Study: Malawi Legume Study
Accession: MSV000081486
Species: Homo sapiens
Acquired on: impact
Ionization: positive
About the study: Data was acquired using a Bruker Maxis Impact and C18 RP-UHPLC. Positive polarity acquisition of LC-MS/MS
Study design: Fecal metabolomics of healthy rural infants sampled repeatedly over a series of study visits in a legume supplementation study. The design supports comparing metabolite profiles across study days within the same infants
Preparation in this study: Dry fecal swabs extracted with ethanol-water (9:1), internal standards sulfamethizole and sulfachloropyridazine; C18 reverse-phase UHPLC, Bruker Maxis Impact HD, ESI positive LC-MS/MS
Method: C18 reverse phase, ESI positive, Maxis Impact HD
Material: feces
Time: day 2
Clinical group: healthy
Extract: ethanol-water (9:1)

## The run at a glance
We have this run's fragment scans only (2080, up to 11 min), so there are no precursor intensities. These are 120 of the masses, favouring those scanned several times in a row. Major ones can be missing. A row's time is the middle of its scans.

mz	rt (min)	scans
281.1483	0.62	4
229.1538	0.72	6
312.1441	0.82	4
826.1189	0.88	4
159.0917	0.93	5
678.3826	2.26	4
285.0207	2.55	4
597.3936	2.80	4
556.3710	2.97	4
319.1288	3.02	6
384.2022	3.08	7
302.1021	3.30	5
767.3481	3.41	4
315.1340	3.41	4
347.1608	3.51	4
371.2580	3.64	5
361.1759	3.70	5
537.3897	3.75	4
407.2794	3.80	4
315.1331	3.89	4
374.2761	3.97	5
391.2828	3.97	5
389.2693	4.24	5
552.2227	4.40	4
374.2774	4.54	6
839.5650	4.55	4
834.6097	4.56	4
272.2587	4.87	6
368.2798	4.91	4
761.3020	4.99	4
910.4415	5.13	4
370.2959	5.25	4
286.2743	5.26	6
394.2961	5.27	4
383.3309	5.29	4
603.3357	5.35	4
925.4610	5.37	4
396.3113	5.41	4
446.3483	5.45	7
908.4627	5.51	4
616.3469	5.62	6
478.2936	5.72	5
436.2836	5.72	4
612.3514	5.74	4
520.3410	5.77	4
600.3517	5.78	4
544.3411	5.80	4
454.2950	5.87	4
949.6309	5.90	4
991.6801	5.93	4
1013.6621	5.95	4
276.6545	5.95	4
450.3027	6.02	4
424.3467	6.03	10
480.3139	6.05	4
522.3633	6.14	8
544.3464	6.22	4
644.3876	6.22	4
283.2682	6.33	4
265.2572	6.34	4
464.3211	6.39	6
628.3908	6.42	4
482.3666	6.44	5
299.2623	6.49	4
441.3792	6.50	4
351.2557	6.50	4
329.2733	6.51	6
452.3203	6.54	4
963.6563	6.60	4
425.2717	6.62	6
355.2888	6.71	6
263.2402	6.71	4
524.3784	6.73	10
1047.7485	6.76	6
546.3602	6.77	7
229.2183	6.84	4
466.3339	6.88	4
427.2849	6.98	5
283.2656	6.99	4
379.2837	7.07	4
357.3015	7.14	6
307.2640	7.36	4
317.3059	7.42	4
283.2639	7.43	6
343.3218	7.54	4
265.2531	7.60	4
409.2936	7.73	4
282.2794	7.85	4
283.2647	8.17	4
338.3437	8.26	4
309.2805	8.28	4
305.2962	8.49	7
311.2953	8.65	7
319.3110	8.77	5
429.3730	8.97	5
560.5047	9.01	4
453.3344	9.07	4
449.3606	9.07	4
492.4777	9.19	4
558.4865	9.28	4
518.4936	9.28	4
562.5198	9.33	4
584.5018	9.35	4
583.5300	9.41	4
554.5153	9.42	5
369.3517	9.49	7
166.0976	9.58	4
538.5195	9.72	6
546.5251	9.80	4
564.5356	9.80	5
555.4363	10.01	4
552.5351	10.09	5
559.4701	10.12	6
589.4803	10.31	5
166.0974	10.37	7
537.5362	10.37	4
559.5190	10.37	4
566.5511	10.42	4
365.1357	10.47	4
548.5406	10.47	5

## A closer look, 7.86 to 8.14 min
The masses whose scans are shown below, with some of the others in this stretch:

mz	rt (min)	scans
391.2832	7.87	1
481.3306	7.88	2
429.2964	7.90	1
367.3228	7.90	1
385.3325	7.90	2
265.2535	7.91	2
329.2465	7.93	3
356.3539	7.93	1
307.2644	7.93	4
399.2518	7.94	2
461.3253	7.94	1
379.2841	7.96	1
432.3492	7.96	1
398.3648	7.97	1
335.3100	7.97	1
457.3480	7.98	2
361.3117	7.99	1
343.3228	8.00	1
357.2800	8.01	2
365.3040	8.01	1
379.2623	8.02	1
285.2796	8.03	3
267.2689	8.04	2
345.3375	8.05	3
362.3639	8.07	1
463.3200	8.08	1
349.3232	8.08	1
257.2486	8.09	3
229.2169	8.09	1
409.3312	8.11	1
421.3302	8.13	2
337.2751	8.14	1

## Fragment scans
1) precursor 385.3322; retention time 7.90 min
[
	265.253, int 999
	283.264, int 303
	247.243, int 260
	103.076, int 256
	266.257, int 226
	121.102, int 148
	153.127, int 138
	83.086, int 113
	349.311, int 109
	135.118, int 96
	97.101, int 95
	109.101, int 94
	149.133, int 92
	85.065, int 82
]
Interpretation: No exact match. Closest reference: MG 18:1 ([M+H]+ 357.2999), shifted by +28.0313 (+C2H4). Likely C23H44O4, observed as [M+H]+. Treat the relationship as a lead only.
Fragment ions: m/z 83.086 C6H11+; m/z 97.101 C7H13+; m/z 103.076 C5H11O2+; m/z 109.101 C8H13+; m/z 121.102 C9H13+; m/z 135.118 C10H15+; m/z 149.133 C11H17+; m/z 153.127 C10H17O+; m/z 265.253 C18H33O+; m/z 283.264 C18H35O2+

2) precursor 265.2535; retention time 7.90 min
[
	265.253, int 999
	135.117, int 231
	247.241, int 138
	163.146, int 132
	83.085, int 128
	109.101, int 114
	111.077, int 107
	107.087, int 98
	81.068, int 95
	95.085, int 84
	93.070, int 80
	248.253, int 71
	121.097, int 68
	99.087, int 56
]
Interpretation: The ion is C18H33O+. May be an in-source fragment.
Fragment ions: m/z 83.085 C6H11+; m/z 93.070 C7H9+; m/z 95.085 C7H11+; m/z 107.087 C8H11+; m/z 109.101 C8H13+; m/z 135.117 C10H15+; m/z 247.241 C18H31+; m/z 265.253 C18H33O+ (precursor)

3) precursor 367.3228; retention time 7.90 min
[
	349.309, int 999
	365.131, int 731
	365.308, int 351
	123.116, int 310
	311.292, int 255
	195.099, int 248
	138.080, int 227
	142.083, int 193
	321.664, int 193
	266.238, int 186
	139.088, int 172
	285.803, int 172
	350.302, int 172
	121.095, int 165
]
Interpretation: Best ion formula, uncertain: C23H43O3+. A better scan would help confirm this.

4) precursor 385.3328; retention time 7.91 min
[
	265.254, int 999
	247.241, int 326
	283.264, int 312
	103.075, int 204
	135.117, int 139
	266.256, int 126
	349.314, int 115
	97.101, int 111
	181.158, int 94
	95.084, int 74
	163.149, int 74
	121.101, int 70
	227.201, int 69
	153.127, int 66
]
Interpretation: Level 3: related to MG 18:1, with +C2H4 (+28.0313 Da). Formula C23H44O4, [M+H]+. Probably C2H4 more (chain two carbons longer, or two methyls); the site is not known. The link is tentative.
Fragment ions: m/z 95.084 C7H11+; m/z 97.101 C7H13+; m/z 103.075 C5H11O2+; m/z 121.101 C9H13+; m/z 135.117 C10H15+; m/z 153.127 C10H17O+; m/z 163.149 C12H19+; m/z 181.158 C12H21O+; m/z 227.201 C14H27O2+; m/z 265.254 C18H33O+; m/z 283.264 C18H35O2+

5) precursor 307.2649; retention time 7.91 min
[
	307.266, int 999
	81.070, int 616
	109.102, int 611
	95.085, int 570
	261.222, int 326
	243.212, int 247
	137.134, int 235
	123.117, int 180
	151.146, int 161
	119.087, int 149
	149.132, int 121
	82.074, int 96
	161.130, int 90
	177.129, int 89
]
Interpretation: C20H35O2+; most likely C20H34O2 as [M+H]+. No structure assigned. Class: Fatty Acyls.
Fragment ions: m/z 81.070 C6H9+; m/z 95.085 C7H11+; m/z 109.102 C8H13+; m/z 119.087 C9H11+; m/z 123.117 C9H15+; m/z 137.134 C10H17+; m/z 149.132 C11H17+; m/z 177.129 C12H17O+; m/z 243.212 C18H27+; m/z 261.222 C18H29O+; m/z 307.266 C20H35O2+ (precursor)

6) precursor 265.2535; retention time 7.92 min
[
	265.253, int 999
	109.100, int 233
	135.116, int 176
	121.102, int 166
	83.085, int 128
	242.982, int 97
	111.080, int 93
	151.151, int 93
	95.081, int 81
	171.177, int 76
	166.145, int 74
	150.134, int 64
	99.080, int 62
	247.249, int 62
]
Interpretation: Best ion formula, uncertain: C18H33O+. May be an in-source fragment.
Fragment ions: m/z 83.085 C6H11+; m/z 99.080 C6H11O+; m/z 109.100 C8H13+; m/z 111.080 C7H11O+; m/z 121.102 C9H13+; m/z 135.116 C10H15+; m/z 265.253 C18H33O+ (precursor)

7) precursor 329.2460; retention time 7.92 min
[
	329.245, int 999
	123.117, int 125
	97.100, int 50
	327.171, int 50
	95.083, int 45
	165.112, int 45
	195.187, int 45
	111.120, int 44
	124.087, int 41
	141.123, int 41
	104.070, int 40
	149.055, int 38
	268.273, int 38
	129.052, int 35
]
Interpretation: Comes out with scan 5, and the two masses fit one molecule, C20H34O2, as [M+H]+ there and [M+Na]+ here. That would make the ion C20H34NaO2+.

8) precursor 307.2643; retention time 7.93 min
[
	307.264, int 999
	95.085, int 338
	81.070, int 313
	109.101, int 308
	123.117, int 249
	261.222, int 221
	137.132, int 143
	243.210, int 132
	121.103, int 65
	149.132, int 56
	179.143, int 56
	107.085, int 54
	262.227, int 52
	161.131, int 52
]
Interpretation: C20H34O2, seen as [M+H]+: FA 18:3 ethyl ester. Belongs to fatty acid ester.
Fragment ions: m/z 81.070 C6H9+; m/z 95.085 C7H11+; m/z 107.085 C8H11+; m/z 109.101 C8H13+; m/z 121.103 C9H13+; m/z 123.117 C9H15+; m/z 137.132 C10H17+; m/z 149.132 C11H17+; m/z 161.131 C12H17+; m/z 179.143 C12H19O+; m/z 243.210 C18H27+; m/z 261.222 C18H29O+; m/z 307.264 C20H35O2+ (precursor)

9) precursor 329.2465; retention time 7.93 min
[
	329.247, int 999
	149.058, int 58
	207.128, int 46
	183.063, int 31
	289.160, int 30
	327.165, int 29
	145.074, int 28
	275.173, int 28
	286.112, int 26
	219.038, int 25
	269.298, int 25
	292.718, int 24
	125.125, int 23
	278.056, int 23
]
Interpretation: Elutes with scan 8, and the two masses fit one molecule, C20H34O2, as [M+H]+ there and [M+Na]+ here. So this ion is probably C20H34NaO2+.

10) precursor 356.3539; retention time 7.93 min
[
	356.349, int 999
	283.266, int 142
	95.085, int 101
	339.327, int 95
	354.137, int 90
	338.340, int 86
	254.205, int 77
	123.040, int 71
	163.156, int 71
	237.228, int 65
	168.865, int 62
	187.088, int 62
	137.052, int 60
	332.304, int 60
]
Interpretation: The ion is C22H46NO2+.

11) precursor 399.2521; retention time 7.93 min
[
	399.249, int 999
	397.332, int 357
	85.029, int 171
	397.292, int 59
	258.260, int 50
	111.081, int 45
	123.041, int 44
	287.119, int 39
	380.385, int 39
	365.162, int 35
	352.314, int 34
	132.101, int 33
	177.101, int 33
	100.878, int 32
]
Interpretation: Low-mass fragments fit 85.029 C4H5O2+. No confident formula. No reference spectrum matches.

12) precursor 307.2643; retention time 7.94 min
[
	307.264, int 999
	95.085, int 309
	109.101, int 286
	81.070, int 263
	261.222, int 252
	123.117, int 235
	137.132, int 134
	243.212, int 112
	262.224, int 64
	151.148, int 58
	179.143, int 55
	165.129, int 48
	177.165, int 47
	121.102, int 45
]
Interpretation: Lipid FA 18:3 ethyl ester (C20H34O2, [M+H]+), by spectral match. Double-bond position and branching are not determined. Compound class: fatty acid ester.
Fragment ions: m/z 81.070 C6H9+; m/z 95.085 C7H11+; m/z 109.101 C8H13+; m/z 121.102 C9H13+; m/z 123.117 C9H15+; m/z 137.132 C10H17+; m/z 151.148 C11H19+; m/z 165.129 C11H17O+; m/z 177.165 C13H21+; m/z 179.143 C12H19O+; m/z 243.212 C18H27+; m/z 261.222 C18H29O+; m/z 307.264 C20H35O2+ (precursor)

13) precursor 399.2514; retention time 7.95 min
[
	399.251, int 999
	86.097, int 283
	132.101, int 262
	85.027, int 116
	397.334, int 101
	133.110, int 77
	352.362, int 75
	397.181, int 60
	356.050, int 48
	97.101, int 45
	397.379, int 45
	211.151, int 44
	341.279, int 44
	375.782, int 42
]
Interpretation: Low-mass fragments fit 97.101 C7H13+, 86.097 C5H12N+. No confident formula. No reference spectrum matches.

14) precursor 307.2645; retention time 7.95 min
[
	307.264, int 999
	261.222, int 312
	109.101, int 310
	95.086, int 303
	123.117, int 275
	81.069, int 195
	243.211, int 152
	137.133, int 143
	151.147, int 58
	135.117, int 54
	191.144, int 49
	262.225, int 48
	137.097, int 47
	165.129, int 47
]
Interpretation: [M+H]+ of FA 18:3 ethyl ester, C20H34O2; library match, given at the level the spectrum supports. Double-bond position and branching are not determined. Class: fatty acid ester.
Fragment ions: m/z 81.069 C6H9+; m/z 95.086 C7H11+; m/z 109.101 C8H13+; m/z 123.117 C9H15+; m/z 135.117 C10H15+; m/z 137.097 C9H13O+; m/z 137.133 C10H17+; m/z 151.147 C11H19+; m/z 165.129 C11H17O+; m/z 191.144 C13H19O+; m/z 243.211 C18H27+; m/z 261.222 C18H29O+; m/z 307.264 C20H35O2+ (precursor)

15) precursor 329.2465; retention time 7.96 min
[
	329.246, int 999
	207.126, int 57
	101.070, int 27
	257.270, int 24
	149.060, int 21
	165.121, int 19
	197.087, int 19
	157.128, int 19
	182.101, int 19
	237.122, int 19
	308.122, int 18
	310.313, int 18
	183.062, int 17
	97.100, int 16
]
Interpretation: Comes out with scan 8, and the two masses fit one molecule, C20H34O2, as [M+H]+ there and [M+Na]+ here. That would make the ion C20H34NaO2+.

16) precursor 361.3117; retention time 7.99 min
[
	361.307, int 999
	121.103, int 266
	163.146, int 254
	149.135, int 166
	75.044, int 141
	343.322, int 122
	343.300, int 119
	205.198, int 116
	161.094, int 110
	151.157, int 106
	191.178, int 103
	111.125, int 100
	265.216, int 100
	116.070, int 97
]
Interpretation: Best ion formula, uncertain: C22H42NaO2+. This ion alone may not settle the call.

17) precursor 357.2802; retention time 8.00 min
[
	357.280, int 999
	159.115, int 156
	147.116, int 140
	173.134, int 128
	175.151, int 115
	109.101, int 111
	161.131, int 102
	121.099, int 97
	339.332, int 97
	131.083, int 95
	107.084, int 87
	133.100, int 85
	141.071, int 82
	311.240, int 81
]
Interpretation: The ion is C24H37O2+.
Fragment ions: m/z 107.084 C8H11+; m/z 109.101 C8H13+; m/z 133.100 C10H13+; m/z 141.071 C11H9+; m/z 147.116 C11H15+; m/z 159.115 C12H15+; m/z 161.131 C12H17+; m/z 173.134 C13H17+; m/z 311.240 C22H31O+; m/z 357.280 C24H37O2+ (precursor)

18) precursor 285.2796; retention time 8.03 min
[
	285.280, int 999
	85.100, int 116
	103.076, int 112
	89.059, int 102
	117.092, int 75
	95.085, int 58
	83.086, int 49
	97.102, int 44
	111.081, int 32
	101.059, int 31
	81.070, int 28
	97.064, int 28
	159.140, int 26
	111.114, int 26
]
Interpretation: Tentatively stearic acid, CCCCCCCCCCCCCCCCCC(=O)O or a related isomer (C18H36O2, [M+H]+). Class: Fatty Acyls.
Fragment ions: m/z 81.070 C6H9+; m/z 83.086 C6H11+; m/z 85.100 C6H13+; m/z 95.085 C7H11+; m/z 97.064 C6H9O+; m/z 97.102 C7H13+; m/z 101.059 C5H9O2+; m/z 103.076 C5H11O2+; m/z 111.081 C7H11O+; m/z 117.092 C6H13O2+; m/z 285.280 C18H37O2+ (precursor)

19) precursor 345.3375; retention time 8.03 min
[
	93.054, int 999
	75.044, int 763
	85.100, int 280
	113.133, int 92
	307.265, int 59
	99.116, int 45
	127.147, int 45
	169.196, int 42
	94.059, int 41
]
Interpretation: [M+H]+ of MG O-18:0, C21H44O3.
Fragment ions: m/z 75.044 C3H7O2+; m/z 85.100 C6H13+; m/z 93.054 C3H9O3+; m/z 99.116 C7H15+; m/z 113.133 C8H17+; m/z 127.147 C9H19+; m/z 169.196 C12H25+

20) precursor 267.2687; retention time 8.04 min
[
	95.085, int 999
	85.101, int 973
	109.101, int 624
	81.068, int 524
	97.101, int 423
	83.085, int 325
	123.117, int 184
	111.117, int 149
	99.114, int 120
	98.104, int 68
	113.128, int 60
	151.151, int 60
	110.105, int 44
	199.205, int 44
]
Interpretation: Appears at about the same time as scan 18, and the two masses fit one molecule, C18H36O2, as [M+H]+ there and [M+H-H2O]+ here. So this ion is probably C18H35O+.
Fragment ions: m/z 81.068 C6H9+; m/z 83.085 C6H11+; m/z 85.101 C6H13+; m/z 95.085 C7H11+; m/z 97.101 C7H13+; m/z 109.101 C8H13+; m/z 111.117 C8H15+; m/z 123.117 C9H15+; m/z 199.205 C13H27O+
Structure candidates for C18H36O2 [M+H-H2O]+, most likely first: stearic acid, CCCCCCCCCCCCCCCCCC(=O)O 0.10; not listed 0.90

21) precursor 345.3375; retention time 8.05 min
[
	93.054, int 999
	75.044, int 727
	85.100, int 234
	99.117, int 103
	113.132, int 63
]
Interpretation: [M+H]+ of MG O-18:0, C21H44O3.
Fragment ions: m/z 75.044 C3H7O2+; m/z 85.100 C6H13+; m/z 93.054 C3H9O3+; m/z 99.117 C7H15+; m/z 113.132 C8H17+

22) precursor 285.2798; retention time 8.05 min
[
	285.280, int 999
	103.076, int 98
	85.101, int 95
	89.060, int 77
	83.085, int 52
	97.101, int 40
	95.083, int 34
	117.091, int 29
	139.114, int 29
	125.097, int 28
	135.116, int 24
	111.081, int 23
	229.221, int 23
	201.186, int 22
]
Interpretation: Tentatively stearic acid, CCCCCCCCCCCCCCCCCC(=O)O or a related isomer (C18H36O2, [M+H]+). Class: Fatty Acyls.
Fragment ions: m/z 83.085 C6H11+; m/z 85.101 C6H13+; m/z 97.101 C7H13+; m/z 103.076 C5H11O2+; m/z 111.081 C7H11O+; m/z 117.091 C6H13O2+; m/z 125.097 C8H13O+; m/z 135.116 C10H15+; m/z 201.186 C12H25O2+; m/z 285.280 C18H37O2+ (precursor)

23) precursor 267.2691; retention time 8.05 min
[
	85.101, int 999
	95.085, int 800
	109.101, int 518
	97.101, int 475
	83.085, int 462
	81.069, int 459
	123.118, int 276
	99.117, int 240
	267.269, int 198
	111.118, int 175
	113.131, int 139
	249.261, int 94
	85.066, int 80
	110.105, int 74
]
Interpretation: Comes out with scan 18, and together they fit one molecule, C18H36O2, as [M+H]+ there and [M+H-H2O]+ here. That would make the ion C18H35O+.
Fragment ions: m/z 81.069 C6H9+; m/z 83.085 C6H11+; m/z 85.066 C5H9O+; m/z 85.101 C6H13+; m/z 95.085 C7H11+; m/z 97.101 C7H13+; m/z 99.117 C7H15+; m/z 109.101 C8H13+; m/z 111.118 C8H15+; m/z 113.131 C8H17+; m/z 123.118 C9H15+; m/z 267.269 C18H35O+ (precursor)
Structure candidates for C18H36O2 [M+H-H2O]+, most likely first: stearic acid, CCCCCCCCCCCCCCCCCC(=O)O 0.10; not listed 0.90

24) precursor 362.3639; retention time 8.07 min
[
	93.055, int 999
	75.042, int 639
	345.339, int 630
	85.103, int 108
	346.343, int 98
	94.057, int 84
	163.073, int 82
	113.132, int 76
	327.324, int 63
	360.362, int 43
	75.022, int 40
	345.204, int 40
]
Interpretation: Appears at about the same time as scan 19, and the two masses fit one molecule, C21H44O3, as [M+H]+ there and [M+NH4]+ here. The ion is then C21H48NO3+.
Fragment ions: m/z 75.042 C3H7O2+; m/z 85.103 C6H13+; m/z 93.055 C3H9O3+; m/z 113.132 C8H17+; m/z 327.324 C21H43O2+; m/z 345.339 C21H45O3+

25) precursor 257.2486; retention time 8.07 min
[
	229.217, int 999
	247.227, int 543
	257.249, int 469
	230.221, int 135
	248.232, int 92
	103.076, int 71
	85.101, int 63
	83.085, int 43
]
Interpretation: Tentatively Ethyl myristate, CCCCCCCCCCCCCC(=O)OCC or a related isomer (C16H32O2, [M+H]+). Class: Fatty Acyls.
Fragment ions: m/z 83.085 C6H11+; m/z 85.101 C6H13+; m/z 103.076 C5H11O2+; m/z 229.217 C14H29O2+; m/z 257.249 C16H33O2+ (precursor)

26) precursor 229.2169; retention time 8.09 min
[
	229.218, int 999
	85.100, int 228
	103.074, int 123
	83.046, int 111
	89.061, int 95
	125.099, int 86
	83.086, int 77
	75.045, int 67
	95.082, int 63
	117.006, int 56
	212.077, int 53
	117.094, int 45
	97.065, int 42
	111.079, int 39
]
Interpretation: Best ion formula, uncertain: C14H29O2+. May be an in-source fragment.

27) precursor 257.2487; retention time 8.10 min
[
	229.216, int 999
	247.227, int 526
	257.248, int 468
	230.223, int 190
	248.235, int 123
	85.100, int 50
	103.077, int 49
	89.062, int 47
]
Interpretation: Tentatively Ethyl myristate, CCCCCCCCCCCCCC(=O)OCC or a related isomer (C16H32O2, [M+H]+). Class: Fatty Acyls.
Fragment ions: m/z 85.100 C6H13+; m/z 103.077 C5H11O2+; m/z 229.216 C14H29O2+; m/z 257.248 C16H33O2+ (precursor)

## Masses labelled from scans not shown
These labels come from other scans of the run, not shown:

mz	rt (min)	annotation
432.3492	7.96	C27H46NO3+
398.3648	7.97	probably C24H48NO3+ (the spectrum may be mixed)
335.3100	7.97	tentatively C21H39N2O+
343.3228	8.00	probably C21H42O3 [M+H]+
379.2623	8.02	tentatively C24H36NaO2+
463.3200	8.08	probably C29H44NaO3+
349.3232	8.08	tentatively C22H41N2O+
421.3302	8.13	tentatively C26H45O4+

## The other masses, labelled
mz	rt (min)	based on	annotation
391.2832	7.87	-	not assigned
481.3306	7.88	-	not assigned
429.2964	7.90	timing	probably [M+2Na-H]+ of the molecule that gives 385.3325 (C23H44O4)
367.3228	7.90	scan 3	tentatively C23H43O3+
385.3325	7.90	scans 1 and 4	probably C23H44O4 [M+H]+
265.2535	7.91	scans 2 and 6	C18H33O+
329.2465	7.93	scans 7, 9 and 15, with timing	probably [M+Na]+ of the molecule that gives 307.2644 (putatively FA 18:3 ethyl ester)
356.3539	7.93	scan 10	probably C22H46NO2+
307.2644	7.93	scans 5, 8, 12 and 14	putatively FA 18:3 ethyl ester, C20H34O2 [M+H]+
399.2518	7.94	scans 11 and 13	not assigned
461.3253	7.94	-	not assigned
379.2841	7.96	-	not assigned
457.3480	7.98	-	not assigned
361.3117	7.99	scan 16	tentatively C22H42NaO2+
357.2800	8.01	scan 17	C24H37O2+
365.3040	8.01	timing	probably [M+Na]+ of the molecule that gives 343.3228 (C21H42O3)
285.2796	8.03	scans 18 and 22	tentatively stearic acid or an isomer, C18H36O2 [M+H]+
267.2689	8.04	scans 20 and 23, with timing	probably [M+H-H2O]+ of the molecule that gives 285.2796 (tentatively stearic acid or an isomer)
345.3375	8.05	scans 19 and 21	MG O-18:0, C21H44O3 [M+H]+
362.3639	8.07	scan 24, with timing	probably [M+NH4]+ of the molecule that gives 345.3375 (MG O-18:0)
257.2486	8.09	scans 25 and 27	tentatively Ethyl myristate or an isomer, C16H32O2 [M+H]+
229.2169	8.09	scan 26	tentatively C14H29O2+
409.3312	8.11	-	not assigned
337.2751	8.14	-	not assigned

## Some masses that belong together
- At 7.90 min, 2 masses probably come from one molecule, C23H44O4: 385.3325 [M+H]+ and 429.2964 [M+2Na-H]+.
- At 7.93 min, 2 masses probably come from one molecule, putatively FA 18:3 ethyl ester (C20H34O2): 307.2644 [M+H]+ and 329.2465 [M+Na]+.
- At 8.00 min, 2 masses probably come from one molecule, C21H42O3: 343.3228 [M+H]+ and 365.3040 [M+Na]+.
- At 8.03 min, 2 masses probably come from one molecule, tentatively stearic acid or an isomer (C18H36O2): 285.2796 [M+H]+ and 267.2689 [M+H-H2O]+.
- At 8.05 min, 2 masses probably come from one molecule, MG O-18:0 (C21H44O3): 345.3375 [M+H]+ and 362.3639 [M+NH4]+.